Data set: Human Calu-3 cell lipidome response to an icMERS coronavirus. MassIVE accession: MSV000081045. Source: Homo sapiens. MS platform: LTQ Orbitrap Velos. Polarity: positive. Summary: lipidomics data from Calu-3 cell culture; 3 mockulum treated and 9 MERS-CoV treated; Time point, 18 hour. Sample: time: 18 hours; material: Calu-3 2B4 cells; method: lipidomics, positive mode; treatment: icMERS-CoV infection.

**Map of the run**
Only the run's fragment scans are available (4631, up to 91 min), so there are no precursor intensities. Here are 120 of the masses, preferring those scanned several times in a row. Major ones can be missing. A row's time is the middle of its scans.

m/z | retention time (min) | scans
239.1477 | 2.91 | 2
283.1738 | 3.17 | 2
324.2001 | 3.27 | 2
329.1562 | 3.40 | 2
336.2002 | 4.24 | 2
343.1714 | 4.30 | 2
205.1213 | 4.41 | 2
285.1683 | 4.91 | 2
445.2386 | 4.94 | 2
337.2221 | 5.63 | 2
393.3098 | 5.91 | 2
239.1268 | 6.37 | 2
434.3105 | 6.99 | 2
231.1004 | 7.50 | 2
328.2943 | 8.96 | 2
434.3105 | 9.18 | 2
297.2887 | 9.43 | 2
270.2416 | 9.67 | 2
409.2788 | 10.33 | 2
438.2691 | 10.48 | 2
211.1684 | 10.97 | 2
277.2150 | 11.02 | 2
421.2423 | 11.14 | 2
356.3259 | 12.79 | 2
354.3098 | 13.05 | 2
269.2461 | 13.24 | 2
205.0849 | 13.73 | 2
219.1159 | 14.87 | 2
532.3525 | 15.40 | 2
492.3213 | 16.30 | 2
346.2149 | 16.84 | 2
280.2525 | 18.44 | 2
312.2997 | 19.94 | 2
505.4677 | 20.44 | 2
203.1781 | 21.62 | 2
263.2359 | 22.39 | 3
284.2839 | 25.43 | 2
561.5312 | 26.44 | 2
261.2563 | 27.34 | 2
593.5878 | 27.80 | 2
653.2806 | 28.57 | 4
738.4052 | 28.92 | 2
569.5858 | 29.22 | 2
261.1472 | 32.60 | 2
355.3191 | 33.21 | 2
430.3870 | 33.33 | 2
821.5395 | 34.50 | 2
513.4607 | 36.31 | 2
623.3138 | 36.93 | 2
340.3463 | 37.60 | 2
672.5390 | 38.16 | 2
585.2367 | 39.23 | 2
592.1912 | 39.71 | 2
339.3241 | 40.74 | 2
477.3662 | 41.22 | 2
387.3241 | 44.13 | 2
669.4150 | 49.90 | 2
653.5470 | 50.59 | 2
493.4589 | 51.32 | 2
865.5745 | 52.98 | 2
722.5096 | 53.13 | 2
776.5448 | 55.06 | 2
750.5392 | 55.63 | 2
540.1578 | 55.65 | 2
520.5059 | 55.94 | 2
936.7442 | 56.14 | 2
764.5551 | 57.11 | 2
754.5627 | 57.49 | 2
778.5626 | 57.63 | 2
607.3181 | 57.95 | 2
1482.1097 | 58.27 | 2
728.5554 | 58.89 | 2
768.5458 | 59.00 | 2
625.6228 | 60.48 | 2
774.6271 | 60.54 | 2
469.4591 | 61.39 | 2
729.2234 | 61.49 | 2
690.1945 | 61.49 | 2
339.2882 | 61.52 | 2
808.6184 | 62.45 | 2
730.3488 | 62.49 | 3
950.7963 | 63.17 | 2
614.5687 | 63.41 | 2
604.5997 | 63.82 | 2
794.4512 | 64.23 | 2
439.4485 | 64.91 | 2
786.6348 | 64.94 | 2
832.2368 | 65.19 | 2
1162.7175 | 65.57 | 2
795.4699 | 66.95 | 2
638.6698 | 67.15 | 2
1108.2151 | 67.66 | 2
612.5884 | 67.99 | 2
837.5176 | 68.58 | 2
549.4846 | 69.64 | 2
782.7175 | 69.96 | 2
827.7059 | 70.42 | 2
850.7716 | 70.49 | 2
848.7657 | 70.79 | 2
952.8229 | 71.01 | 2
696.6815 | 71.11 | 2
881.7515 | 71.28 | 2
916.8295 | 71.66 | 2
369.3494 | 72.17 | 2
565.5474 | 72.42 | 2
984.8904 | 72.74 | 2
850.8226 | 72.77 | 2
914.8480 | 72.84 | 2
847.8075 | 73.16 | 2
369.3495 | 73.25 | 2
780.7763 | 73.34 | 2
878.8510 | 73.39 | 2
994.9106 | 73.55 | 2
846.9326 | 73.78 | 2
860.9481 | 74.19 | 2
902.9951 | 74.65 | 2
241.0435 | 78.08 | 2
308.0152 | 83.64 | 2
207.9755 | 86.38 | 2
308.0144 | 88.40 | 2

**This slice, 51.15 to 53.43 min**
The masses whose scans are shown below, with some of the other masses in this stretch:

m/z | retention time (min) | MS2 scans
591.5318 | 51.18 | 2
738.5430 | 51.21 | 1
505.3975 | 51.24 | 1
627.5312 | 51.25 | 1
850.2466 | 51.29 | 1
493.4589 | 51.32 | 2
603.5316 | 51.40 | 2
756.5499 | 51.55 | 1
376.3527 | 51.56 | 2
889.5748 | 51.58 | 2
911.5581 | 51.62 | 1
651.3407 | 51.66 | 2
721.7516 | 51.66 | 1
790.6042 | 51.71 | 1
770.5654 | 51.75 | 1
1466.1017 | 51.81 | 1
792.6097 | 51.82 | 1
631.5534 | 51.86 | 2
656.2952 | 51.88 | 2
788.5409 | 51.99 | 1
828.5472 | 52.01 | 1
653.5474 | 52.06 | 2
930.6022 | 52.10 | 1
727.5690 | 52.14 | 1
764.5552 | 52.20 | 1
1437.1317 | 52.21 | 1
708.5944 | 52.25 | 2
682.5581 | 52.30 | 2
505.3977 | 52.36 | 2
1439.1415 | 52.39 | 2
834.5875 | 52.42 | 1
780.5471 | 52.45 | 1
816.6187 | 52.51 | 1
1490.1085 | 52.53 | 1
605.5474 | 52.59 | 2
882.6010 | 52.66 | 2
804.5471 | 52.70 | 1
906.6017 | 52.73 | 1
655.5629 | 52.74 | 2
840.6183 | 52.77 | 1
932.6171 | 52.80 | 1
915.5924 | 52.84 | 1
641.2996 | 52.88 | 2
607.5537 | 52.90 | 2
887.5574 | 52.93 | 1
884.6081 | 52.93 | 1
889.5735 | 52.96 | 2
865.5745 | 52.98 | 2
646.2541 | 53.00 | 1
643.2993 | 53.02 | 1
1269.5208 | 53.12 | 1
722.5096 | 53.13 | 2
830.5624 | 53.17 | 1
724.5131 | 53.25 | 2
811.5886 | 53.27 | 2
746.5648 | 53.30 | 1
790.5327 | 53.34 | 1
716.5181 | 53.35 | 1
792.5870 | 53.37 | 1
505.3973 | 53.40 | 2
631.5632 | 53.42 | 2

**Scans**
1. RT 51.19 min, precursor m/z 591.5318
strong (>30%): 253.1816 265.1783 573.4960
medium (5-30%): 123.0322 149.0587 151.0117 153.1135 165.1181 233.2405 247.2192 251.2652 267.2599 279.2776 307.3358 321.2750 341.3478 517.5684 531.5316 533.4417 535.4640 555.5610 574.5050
Tentative composition C38H71O4+. A better scan would help confirm this.

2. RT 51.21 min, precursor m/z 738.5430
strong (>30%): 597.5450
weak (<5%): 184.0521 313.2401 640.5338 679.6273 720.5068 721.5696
Tentatively the lipid HexCer 34:1;O3 (C40H77NO9, [M+Na]+). Another ion of the same compound would help confirm this. Confidence 0.59.
Peak formulas, by exact mass:
  m/z 597.5450 C37H73O5+ (loss of C3H4NNaO4)

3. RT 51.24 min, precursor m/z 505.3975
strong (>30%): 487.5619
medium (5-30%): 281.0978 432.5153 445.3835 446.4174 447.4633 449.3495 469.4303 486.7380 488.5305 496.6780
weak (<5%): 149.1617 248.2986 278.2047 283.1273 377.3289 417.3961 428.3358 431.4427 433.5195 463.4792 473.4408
The ion is C30H53N2O4+. A better scan would help confirm this.

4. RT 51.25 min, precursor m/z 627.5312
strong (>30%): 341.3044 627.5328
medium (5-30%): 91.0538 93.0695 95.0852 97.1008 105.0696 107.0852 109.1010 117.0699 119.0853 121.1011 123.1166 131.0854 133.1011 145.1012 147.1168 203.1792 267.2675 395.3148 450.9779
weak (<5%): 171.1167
Tentative composition C41H71O4+.
Peak formulas, by exact mass:
  m/z 627.5328 precursor
  m/z 395.3148 C24H43O4+
  m/z 341.3044 C21H41O3+
  m/z 267.2675 C18H35O+
  m/z 203.1792 C15H23+
  m/z 171.1167 C13H15+
  m/z 147.1168 C11H15+
  m/z 145.1012 C11H13+
  m/z 133.1011 C10H13+
  m/z 131.0854 C10H11+
  m/z 123.1166 C9H15+
  m/z 121.1011 C9H13+
  m/z 119.0853 C9H11+
  m/z 117.0699 C9H9+
  m/z 109.1010 C8H13+
  m/z 107.0852 C8H11+
  m/z 105.0696 C8H9+
  m/z 97.1008 C7H13+
  m/z 95.0852 C7H11+
  m/z 93.0695 C7H9+
  m/z 91.0538 C7H7+

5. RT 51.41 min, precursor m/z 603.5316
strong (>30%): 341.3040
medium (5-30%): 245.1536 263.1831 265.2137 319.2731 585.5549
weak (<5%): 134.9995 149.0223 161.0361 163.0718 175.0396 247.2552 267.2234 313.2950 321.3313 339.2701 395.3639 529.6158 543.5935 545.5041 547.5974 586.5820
Tentative composition C39H71O4+. Confidence 0.84.
Peak formulas, by exact mass:
  m/z 341.3040 C21H41O3+
  m/z 245.1536 C16H21O2+

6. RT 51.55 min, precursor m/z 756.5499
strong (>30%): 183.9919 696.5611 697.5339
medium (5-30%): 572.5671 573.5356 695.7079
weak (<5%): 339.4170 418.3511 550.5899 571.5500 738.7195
Tentative composition C42H79NO8P+. A better scan would help confirm this.

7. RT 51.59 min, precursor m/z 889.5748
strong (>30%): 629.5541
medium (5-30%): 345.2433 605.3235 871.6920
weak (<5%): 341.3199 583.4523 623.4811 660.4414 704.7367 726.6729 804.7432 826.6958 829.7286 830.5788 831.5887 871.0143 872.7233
Tentative composition C47H86O13P+.

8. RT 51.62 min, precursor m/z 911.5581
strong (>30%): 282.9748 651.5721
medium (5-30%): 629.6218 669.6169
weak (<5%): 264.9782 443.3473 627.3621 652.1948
Likely the lipid PI 38:3 (C47H85O13P, [M+Na]+). A better scan would help confirm this. Confidence 0.76.
Peak formulas, by exact mass:
  m/z 651.5721 C44H75O3+

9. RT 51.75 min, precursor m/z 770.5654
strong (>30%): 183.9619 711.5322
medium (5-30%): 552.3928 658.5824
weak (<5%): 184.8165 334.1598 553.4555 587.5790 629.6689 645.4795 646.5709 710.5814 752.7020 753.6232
Tentative composition C43H81NO8P+. A better scan would help confirm this. Much of the strong signal is not assigned to this ion.

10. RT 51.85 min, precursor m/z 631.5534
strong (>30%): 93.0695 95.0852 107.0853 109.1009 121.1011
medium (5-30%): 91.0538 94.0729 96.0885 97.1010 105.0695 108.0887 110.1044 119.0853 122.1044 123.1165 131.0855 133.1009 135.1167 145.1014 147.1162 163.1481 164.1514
Small ions: 163.1481 C12H19+, 147.1162 C11H15+, 145.1014 C11H13+, 135.1167 C10H15+, 133.1009 C10H13+, 131.0855 C10H11+, 123.1165 C9H15+, 121.1011 C9H13+, 119.0853 C9H11+, 109.1009 C8H13+, 107.0853 C8H11+, 105.0695 C8H9+, 97.1010 C7H13+, 95.0852 C7H11+, 93.0695 C7H9+, 91.0538 C7H7+. Possible markers: 91.0538 (benzyl or tropylium). Formula candidates: C43H71N2O+, score 0.15.

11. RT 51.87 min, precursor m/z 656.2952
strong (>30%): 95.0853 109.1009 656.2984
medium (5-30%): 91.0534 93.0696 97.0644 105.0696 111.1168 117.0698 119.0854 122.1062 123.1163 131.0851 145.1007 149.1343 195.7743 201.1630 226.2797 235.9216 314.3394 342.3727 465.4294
Small ions: 145.1007 C11H13+, 131.0851 C10H11+, 123.1163 C9H15+, 119.0854 C9H11+, 117.0698 C9H9+, 111.1168 C8H15+, 109.1009 C8H13+, 105.0696 C8H9+, 97.0644 C6H9O+, 95.0853 C7H11+, 93.0696 C7H9+.

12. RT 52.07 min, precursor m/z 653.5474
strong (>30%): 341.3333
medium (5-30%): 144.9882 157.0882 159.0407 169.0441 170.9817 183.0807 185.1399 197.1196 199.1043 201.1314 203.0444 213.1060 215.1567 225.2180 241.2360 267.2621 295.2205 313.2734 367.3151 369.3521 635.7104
The ion is C43H73O4+. A better scan would help confirm this. Much of the strong signal is not assigned to this ion.

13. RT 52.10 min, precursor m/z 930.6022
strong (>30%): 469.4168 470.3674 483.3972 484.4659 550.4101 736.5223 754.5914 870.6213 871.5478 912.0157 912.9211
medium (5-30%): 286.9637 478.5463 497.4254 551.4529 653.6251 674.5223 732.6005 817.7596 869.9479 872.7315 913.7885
Tentative composition C49H89NO13P+. Confidence 0.68.
Peak formulas, by exact mass:
  m/z 754.5914 C47H81NO4P+
  m/z 732.6005 C41H82NO9+ (loss of C8H7O4P)
  m/z 551.4529 C30H63O8+
  m/z 550.4101 C32H56NO6+

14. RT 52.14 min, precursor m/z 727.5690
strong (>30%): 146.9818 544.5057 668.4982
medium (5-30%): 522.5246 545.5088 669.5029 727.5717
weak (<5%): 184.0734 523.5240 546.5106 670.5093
Ion C39H81N2NaO6P+, likely [M+Na]+ of C39H81N2O6P; structure open. Confidence 0.87.
Peak formulas, by exact mass:
  m/z 727.5717 precursor
  m/z 668.4982 C36H72NNaO6P+ (loss of C3H9N)
  m/z 544.5057 C34H67NNaO2+ (loss of C5H14NO4P)
  m/z 522.5246 C34H68NO2+
  m/z 146.9818 C2H5NaO4P+

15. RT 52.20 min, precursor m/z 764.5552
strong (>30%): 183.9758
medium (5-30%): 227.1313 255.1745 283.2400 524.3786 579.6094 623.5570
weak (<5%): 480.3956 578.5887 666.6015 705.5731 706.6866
Tentatively the lipid PC O-36:6 (C44H78NO7P, [M+H]+). A better scan would help confirm this. Confidence 0.67.
Peak formulas, by exact mass:
  m/z 255.1745 C18H23O+

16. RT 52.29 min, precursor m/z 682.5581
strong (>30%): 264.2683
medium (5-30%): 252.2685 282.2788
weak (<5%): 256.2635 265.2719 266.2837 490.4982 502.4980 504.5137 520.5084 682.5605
Likely the lipid HexCer 34:1;O2 (C40H77NO8, [M+H-H2O]+). Confidence 0.81.
Peak formulas, by exact mass:
  m/z 682.5605 precursor
  m/z 520.5084 C34H66NO2+ (loss of C6H10O5)
  m/z 504.5137 C34H66NO+ (loss of C6H10O6)
  m/z 282.2788 C18H36NO+
  m/z 264.2683 C18H34N+
  m/z 252.2685 C17H34N+

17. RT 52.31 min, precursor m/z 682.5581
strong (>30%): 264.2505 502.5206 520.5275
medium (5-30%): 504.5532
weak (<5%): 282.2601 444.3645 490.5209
Likely inorganic or metal-containing ion. Confidence 0.80.

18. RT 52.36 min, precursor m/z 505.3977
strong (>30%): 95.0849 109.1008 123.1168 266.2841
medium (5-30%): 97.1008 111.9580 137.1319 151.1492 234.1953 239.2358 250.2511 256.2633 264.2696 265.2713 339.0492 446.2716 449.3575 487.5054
Tentative composition C30H53N2O4+. A better scan would help confirm this. Confidence 0.81.
Peak formulas, by exact mass:
  m/z 266.2841 C18H36N+
  m/z 256.2633 C16H34NO+
  m/z 239.2358 C16H31O+
  m/z 137.1319 C10H17+
  m/z 123.1168 C9H15+
  m/z 109.1008 C8H13+
  m/z 97.1008 C7H13+
  m/z 95.0849 C7H11+

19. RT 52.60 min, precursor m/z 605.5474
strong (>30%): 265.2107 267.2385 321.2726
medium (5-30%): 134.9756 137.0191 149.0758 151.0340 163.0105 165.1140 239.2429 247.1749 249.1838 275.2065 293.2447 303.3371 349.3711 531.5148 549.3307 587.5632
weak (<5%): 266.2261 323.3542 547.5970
Tentative composition C39H73O4+.

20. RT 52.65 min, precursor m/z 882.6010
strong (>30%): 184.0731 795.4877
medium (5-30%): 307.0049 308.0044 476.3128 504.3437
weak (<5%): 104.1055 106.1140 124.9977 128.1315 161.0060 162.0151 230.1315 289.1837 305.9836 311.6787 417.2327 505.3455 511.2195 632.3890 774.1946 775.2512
Tentative composition C45H89NO13P+. Another ion of the same compound would help confirm this. Confidence 0.76.
Peak formulas, by exact mass:
  m/z 504.3437 C26H51NO6P+
  m/z 476.3128 C24H47NO6P+
  m/z 307.0049 C6H12O12P+
  m/z 184.0731 C5H15NO4P+

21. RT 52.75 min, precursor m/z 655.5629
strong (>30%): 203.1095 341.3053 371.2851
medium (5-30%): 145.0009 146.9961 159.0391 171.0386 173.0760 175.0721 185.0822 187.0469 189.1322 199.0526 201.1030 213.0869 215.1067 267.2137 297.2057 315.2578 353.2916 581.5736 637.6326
The ion is C43H75O4+. A better scan would help confirm this. Much of the strong signal is not assigned to this ion.

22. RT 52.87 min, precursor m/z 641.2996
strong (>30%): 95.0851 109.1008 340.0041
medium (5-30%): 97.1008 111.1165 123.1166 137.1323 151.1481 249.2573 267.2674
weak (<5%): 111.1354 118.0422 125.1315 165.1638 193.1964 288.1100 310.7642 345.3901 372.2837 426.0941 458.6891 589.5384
Small ions: 151.1481 C11H19+, 137.1323 C10H17+, 123.1166 C9H15+, 111.1165 C8H15+, 109.1008 C8H13+, 97.1008 C7H13+, 95.0851 C7H11+.

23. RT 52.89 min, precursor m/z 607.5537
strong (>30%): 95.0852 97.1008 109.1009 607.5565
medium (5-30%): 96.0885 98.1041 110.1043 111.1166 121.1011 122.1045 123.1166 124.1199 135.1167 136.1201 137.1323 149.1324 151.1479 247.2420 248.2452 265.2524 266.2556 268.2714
Small ions: 151.1479 C11H19+, 149.1324 C11H17+, 137.1323 C10H17+, 135.1167 C10H15+, 123.1166 C9H15+, 121.1011 C9H13+, 111.1166 C8H15+, 109.1009 C8H13+, 97.1008 C7H13+, 95.0852 C7H11+. Formula candidates: C41H71N2O+, score 0.20.

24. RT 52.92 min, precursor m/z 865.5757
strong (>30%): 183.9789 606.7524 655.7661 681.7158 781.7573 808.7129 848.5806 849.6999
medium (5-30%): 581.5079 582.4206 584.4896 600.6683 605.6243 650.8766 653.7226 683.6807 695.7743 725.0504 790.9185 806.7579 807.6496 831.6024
Tentative composition C45H86O13P+. Another ion of the same compound would help confirm this. Much of the strong signal is not assigned to this ion.

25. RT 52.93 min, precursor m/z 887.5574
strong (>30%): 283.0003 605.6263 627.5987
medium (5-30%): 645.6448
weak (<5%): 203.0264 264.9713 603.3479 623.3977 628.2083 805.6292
Likely the lipid PI 36:1 (C45H85O13P, [M+Na]+). A better scan would help confirm this. Confidence 0.75.

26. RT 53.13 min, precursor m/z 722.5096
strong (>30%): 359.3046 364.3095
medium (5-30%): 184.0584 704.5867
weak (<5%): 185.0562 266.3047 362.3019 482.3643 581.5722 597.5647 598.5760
Tentative composition C41H73NO7P+. Confidence 0.86. Class: Glycerophospholipids. A better scan would help confirm this.

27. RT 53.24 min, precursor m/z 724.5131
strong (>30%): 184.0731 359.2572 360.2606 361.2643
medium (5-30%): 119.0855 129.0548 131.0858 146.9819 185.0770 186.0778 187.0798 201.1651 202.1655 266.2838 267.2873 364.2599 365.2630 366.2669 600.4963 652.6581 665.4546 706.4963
Tentative composition C41H73NO7P+. What was isolated is the M+2 isotope of that ion. Confidence 0.74.

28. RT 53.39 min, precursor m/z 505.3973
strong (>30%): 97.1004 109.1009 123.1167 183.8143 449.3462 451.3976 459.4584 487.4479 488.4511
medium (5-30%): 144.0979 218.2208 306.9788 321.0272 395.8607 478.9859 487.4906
Tentative composition C30H53N2O4+.

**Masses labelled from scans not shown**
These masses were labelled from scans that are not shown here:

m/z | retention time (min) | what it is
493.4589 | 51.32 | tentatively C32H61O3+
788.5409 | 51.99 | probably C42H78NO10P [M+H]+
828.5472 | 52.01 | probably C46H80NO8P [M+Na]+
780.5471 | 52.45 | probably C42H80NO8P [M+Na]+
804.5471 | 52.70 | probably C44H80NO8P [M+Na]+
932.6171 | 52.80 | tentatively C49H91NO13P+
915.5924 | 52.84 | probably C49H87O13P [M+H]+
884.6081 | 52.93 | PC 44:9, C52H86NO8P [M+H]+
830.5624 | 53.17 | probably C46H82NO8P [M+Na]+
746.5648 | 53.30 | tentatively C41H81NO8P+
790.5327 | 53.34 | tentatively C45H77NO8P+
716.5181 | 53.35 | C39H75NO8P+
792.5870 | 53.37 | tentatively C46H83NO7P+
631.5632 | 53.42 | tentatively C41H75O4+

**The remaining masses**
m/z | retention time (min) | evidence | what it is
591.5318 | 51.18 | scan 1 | tentatively C38H71O4+
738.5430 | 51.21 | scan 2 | tentatively HexCer 34:1;O3, C40H77NO9 [M+Na]+
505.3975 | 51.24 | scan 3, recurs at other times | probably C30H53N2O4+ (perhaps background, or a peak's tail)
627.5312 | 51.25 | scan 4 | tentatively C41H71O4+
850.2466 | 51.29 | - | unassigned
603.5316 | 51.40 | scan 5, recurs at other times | tentatively C39H71O4+ (perhaps background, or a peak's tail)
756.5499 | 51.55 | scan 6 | tentatively C42H79NO8P+
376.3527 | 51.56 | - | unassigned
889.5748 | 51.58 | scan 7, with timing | probably [M+H]+ of the molecule that gives 911.5581 (likely PI 38:3)
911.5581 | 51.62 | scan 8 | likely PI 38:3, C47H85O13P [M+Na]+
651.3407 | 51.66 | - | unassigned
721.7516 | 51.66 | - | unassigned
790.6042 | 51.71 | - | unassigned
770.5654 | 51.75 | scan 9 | tentatively C43H81NO8P+ (the spectrum may be mixed)
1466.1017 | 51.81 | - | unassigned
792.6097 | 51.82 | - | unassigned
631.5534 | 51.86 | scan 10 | unassigned
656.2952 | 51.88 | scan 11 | unassigned
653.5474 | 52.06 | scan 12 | probably C43H73O4+ (the spectrum may be mixed)
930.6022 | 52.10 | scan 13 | tentatively C49H89NO13P+
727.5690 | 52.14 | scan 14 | probably C39H81N2O6P [M+Na]+
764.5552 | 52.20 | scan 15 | tentatively PC O-36:6, C44H78NO7P [M+H]+
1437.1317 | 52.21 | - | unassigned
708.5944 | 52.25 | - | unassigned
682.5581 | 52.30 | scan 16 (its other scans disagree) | likely HexCer 34:1;O2, C40H77NO8 [M+H-H2O]+
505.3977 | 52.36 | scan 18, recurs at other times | tentatively C30H53N2O4+ (perhaps background, or a peak's tail)
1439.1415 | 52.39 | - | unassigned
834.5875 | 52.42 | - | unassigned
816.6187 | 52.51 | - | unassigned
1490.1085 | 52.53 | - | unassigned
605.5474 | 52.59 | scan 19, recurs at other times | tentatively C39H73O4+ (perhaps background, or a peak's tail)
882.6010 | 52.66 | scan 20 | tentatively C45H89NO13P+
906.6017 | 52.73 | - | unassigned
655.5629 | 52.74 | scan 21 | probably C43H75O4+ (the spectrum may be mixed)
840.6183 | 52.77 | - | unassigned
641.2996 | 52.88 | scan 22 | unassigned
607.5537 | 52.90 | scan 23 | unassigned
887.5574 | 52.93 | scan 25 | likely PI 36:1, C45H85O13P [M+Na]+
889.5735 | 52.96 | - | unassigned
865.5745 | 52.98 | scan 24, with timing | probably [M+H]+ of the molecule that gives 887.5574 (likely PI 36:1)
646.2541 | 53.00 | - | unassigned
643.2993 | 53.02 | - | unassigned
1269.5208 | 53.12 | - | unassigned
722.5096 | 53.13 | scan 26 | tentatively C41H73NO7P+
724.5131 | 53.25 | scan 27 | perhaps an isotope peak of C41H73NO7P+
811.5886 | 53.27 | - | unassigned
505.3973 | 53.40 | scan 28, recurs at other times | tentatively C30H53N2O4+ (perhaps background, or a peak's tail)

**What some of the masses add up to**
- At 51.62 min, 2 masses probably come from one molecule, likely PI 38:3 (C47H85O13P): 911.5581 [M+Na]+ and 889.5748 [M+H]+.
- At 52.93 min, 2 masses probably come from one molecule, likely PI 36:1 (C45H85O13P): 887.5574 [M+Na]+ and 865.5745 [M+H]+.